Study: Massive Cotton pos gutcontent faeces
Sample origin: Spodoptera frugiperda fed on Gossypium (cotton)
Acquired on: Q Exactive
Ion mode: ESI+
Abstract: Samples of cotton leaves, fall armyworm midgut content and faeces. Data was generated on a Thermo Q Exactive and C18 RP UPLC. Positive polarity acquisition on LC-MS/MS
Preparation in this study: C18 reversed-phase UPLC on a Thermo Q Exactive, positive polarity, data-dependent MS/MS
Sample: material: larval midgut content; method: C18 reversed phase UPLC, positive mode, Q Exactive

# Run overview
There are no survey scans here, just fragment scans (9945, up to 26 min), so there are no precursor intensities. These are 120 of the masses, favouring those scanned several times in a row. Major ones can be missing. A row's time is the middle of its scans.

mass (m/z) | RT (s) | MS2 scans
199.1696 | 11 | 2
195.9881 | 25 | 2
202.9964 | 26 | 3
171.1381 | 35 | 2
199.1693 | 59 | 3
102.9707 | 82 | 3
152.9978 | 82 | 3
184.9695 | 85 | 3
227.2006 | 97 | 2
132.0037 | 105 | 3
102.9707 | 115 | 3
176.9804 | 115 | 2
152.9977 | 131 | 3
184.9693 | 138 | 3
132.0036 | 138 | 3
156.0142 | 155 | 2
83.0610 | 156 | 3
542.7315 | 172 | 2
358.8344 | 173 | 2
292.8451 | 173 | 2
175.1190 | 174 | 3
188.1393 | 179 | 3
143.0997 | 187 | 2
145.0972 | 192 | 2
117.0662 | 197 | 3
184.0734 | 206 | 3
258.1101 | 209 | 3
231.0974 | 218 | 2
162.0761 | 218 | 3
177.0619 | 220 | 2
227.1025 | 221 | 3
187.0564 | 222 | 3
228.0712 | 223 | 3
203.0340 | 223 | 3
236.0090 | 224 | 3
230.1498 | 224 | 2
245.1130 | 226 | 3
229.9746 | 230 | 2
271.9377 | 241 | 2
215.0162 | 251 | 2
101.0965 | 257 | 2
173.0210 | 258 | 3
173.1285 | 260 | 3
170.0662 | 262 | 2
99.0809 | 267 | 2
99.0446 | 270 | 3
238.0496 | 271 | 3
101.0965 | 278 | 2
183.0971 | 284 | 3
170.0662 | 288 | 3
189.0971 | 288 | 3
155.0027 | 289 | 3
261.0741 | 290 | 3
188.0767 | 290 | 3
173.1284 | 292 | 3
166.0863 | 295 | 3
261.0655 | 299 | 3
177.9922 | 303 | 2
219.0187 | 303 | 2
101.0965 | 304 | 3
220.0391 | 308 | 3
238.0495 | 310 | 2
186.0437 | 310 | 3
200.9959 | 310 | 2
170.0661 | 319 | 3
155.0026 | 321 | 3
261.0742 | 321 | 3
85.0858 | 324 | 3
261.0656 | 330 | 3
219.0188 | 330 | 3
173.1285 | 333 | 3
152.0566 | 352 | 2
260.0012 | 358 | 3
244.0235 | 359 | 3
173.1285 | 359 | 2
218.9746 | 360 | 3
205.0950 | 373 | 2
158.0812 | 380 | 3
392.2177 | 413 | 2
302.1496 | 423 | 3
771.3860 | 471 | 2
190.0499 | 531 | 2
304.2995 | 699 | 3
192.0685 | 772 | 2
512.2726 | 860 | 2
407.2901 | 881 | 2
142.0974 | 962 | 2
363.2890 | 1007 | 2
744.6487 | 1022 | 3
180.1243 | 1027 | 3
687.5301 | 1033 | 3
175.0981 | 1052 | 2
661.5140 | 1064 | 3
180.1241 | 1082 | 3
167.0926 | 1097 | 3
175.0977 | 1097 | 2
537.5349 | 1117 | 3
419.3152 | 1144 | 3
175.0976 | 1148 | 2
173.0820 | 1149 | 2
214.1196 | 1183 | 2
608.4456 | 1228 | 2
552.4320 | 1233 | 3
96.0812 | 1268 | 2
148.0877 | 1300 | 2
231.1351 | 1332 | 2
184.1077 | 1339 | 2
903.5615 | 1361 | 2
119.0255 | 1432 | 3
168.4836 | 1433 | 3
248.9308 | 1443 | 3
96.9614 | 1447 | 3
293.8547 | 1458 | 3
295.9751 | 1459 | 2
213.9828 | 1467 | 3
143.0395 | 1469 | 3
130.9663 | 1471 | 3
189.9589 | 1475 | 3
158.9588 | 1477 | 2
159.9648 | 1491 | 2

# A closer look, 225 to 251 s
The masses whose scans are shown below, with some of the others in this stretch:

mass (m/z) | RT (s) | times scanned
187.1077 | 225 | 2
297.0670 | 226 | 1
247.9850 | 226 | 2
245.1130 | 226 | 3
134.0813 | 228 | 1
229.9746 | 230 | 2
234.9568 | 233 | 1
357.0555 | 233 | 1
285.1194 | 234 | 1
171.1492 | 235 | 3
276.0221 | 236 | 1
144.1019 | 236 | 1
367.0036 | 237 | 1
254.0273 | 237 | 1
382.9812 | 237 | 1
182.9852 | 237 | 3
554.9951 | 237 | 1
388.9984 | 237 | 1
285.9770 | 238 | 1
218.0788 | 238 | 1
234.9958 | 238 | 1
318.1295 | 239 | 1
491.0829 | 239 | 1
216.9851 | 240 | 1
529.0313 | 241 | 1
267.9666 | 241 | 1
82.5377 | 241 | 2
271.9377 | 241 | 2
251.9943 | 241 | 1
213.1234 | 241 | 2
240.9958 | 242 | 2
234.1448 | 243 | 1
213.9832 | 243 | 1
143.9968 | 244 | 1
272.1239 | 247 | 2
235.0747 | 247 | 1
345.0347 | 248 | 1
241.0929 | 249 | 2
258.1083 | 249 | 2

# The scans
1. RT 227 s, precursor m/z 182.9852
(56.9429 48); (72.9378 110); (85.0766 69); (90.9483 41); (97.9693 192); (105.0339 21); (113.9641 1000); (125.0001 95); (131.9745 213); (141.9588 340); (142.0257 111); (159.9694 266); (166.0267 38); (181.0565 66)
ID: Reads as inorganic or metal-containing ion.

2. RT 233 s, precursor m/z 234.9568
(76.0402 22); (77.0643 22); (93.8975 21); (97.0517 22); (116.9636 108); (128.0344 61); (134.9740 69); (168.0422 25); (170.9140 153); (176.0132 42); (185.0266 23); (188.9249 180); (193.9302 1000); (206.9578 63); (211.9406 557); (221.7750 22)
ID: Reads as inorganic or metal-containing ion.

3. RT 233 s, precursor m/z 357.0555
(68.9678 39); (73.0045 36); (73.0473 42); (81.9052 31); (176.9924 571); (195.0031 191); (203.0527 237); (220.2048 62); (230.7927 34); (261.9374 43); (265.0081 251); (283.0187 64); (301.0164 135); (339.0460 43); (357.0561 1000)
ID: C9H19NaO11P+; most likely C9H19O11P as [M+Na]+. No structure assigned.
Possible structures for C9H19O11P [M+Na]+ (probability): Glycerylphosphoinositol, O=P(O)(OCC(O)CO)OC1C(O)C(O)C(O)C(O)C1O, p=0.38; O=P(O)(OC(CO)CO)OC1C(O)C(O)C(O)C(O)C1O (in silico), p=0.05; O=P(O)(OCC(O)CO)OC1OC(CO)C(O)C(O)C1O, p=0.04; something else, p=0.53
Assigned peaks: 357.0561 = C9H19NaO11P+ (precursor); 339.0460 = C9H17NaO10P+ loss of H2O; 283.0187 = C6H13NaO9P+ loss of C3H6O2; 265.0081 = C6H11NaO8P+ loss of C3H8O3; 203.0527 = C6H12NaO6+; 195.0031 = C3H9NaO6P+; 176.9924 = C3H7NaO5P+

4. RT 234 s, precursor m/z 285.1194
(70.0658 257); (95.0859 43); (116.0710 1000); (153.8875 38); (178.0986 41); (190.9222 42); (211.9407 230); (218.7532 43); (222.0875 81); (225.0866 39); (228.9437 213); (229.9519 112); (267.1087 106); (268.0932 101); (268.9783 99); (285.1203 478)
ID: C11H17N4O5+; most likely C11H16N4O5 as [M+H]+. No structure assigned. Class: Carboxylic acids and derivatives.
Assigned peaks: 285.1203 = C11H17N4O5+ (precursor); 268.0932 = C11H14N3O5+ loss of NH3; 267.1087 = C11H15N4O4+ loss of H2O; 222.0875 = C10H12N3O3+ loss of CH5NO2; 178.0986 = C9H12N3O+; 116.0710 = C5H10NO2+; 95.0859 = C7H11+; 70.0658 = C4H8N+

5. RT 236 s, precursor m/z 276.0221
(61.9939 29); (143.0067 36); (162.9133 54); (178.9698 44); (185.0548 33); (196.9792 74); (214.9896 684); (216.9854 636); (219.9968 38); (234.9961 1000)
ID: Candidate ion formulas, none certain: C14H8ClFNO2+, score 0.67. If right, neutral C14H7ClFNO2, [M+H]+.

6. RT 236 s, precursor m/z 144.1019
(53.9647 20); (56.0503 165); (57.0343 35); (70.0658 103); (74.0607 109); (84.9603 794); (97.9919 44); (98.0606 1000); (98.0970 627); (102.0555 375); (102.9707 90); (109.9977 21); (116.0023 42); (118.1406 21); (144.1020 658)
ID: Composition C7H14NO2+; not identified further.
Assigned peaks: 144.1020 = C7H14NO2+ (precursor); 102.0555 = C4H8NO2+ loss of C3H6; 98.0970 = C6H12N+ loss of CH2O2; 98.0606 = C5H8NO+ loss of C2H6O; 74.0607 = C3H8NO+ loss of C4H6O; 70.0658 = C4H8N+ loss of C3H6O2; 56.0503 = C3H6N+ loss of C4H8O2

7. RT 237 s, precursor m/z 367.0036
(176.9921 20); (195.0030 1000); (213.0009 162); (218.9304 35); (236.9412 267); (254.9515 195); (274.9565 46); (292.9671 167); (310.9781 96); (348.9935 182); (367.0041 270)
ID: Neutral losses: H2O to 348.9935. Candidate ion formulas, none certain: C9H13NaO12P+, score 0.60. If right, neutral C9H13O12P, [M+Na]+. If C9H13NaO12P+: assigned ions: 348.9935 C9H11NaO11P+, 310.9781 C6H9NaO11P+, 292.9671 C6H7NaO10P+, 274.9565 C6H5NaO9P+, 254.9515 C3H5NaO10P+, 236.9412 C3H3NaO9P+, 213.0009 C6H6NaO7+, 195.0030 C3H9NaO6P+.

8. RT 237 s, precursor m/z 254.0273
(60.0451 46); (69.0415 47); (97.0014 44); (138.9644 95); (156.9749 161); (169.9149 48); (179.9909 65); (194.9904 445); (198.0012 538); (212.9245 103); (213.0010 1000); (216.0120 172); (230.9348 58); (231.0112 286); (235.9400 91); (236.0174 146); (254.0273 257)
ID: Neutral losses: H2O to 236.0174. Candidate ion formulas, none certain: C8H9NNaO7+, score 0.73; C14H8NO2S+, score 0.18. If right, neutral C8H9NO7, [M+Na]+. If C8H9NNaO7+: fragments: 236.0174 C8H7NNaO6+, 216.0120 C5H7NNaO7+, 213.0010 C6H6NaO7+, 198.0012 C5H5NNaO6+, 194.9904 C6H4NaO6+, 179.9909 C5H3NNaO5+, 156.9749 C3H2NaO6+, 138.9644 C3NaO5+, 60.0451 C2H6NO+.

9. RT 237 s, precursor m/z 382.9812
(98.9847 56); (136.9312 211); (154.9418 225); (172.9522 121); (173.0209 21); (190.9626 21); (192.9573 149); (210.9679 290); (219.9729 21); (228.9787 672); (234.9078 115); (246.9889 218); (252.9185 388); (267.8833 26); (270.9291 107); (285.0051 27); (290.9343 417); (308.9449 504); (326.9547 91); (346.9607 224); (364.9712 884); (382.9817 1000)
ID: Reads as inorganic or metal-containing ion.

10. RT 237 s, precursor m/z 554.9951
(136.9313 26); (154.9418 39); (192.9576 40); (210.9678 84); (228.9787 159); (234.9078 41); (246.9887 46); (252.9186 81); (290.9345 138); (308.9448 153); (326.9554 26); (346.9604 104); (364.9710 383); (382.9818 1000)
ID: Reads as inorganic or metal-containing ion.

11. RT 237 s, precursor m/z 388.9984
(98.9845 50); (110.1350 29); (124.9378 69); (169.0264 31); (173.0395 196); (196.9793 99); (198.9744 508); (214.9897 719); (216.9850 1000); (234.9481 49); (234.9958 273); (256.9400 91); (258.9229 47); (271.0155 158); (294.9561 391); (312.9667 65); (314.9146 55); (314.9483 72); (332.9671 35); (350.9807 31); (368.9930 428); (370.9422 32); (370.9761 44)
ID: Reads as inorganic or metal-containing ion.

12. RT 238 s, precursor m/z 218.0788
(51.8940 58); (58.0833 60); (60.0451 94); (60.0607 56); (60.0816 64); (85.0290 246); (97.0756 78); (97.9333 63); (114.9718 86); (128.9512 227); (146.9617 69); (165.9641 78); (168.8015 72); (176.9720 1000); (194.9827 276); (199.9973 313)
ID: Composition C10H13NNaO3+; not identified further. This ion alone may not settle the call. Some main peaks are unassigned, so the spectrum may be mixed.

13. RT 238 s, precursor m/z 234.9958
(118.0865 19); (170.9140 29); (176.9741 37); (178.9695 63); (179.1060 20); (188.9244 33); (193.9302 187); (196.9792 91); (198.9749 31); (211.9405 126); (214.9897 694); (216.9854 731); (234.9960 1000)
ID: Reads as inorganic or metal-containing ion.

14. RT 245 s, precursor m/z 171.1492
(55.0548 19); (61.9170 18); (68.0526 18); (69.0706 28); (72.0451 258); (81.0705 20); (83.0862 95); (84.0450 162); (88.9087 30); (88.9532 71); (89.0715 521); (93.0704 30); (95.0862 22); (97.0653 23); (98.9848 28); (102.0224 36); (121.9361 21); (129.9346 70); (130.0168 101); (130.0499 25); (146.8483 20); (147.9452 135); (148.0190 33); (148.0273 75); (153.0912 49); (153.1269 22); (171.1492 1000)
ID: C9H19N2O+; most likely C9H18N2O as [M+H]+. No structure assigned.
Assigned peaks: 171.1492 = C9H19N2O+ (precursor); 97.0653 = C6H9O+ loss of C3H10N2; 95.0862 = C7H11+ loss of C2H8N2O; 93.0704 = C7H9+; 89.0715 = C3H9N2O+ loss of C6H10; 84.0450 = C4H6NO+ loss of C5H13N; 83.0862 = C6H11+ loss of C3H8N2O; 72.0451 = C3H6NO+ loss of C6H13N; 69.0706 = C5H9+

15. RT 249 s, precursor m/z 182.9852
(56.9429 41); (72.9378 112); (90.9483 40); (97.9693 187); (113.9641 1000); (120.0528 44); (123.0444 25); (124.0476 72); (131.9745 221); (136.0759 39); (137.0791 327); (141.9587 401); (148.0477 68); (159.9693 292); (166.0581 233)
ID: Reads as inorganic or metal-containing ion.

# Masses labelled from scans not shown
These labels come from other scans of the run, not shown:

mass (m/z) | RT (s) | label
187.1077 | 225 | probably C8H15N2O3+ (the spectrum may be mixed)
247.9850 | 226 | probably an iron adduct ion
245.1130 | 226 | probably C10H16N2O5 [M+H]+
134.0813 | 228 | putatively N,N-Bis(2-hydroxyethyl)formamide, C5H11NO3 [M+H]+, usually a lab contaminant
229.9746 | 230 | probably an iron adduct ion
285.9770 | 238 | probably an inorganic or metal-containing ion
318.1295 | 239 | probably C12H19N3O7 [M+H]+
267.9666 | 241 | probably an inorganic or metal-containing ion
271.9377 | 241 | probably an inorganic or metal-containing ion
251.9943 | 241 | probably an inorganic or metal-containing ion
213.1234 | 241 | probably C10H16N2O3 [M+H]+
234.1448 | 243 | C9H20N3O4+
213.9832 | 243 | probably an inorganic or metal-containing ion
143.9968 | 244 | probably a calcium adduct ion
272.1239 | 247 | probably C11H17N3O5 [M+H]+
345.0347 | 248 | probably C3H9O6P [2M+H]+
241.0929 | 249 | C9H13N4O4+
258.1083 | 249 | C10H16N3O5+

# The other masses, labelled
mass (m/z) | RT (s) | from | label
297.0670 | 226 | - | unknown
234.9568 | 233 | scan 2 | probably an inorganic or metal-containing ion
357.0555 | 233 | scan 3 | probably C9H19O11P [M+Na]+
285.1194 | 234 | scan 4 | probably C11H16N4O5 [M+H]+
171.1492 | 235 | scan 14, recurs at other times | probably C9H18N2O [M+H]+ (perhaps background, or a peak's tail)
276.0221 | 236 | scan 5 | unknown
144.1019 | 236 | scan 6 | C7H14NO2+
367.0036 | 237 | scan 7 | unknown
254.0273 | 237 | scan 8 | unknown
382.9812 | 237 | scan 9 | probably an inorganic or metal-containing ion
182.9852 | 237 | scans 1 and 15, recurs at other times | probably an inorganic or metal-containing ion (perhaps background, or a peak's tail)
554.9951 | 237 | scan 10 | probably an inorganic or metal-containing ion
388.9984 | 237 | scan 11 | probably an inorganic or metal-containing ion
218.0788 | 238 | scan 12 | probably C10H13NNaO3+ (the spectrum may be mixed)
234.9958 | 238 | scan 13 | probably an inorganic or metal-containing ion
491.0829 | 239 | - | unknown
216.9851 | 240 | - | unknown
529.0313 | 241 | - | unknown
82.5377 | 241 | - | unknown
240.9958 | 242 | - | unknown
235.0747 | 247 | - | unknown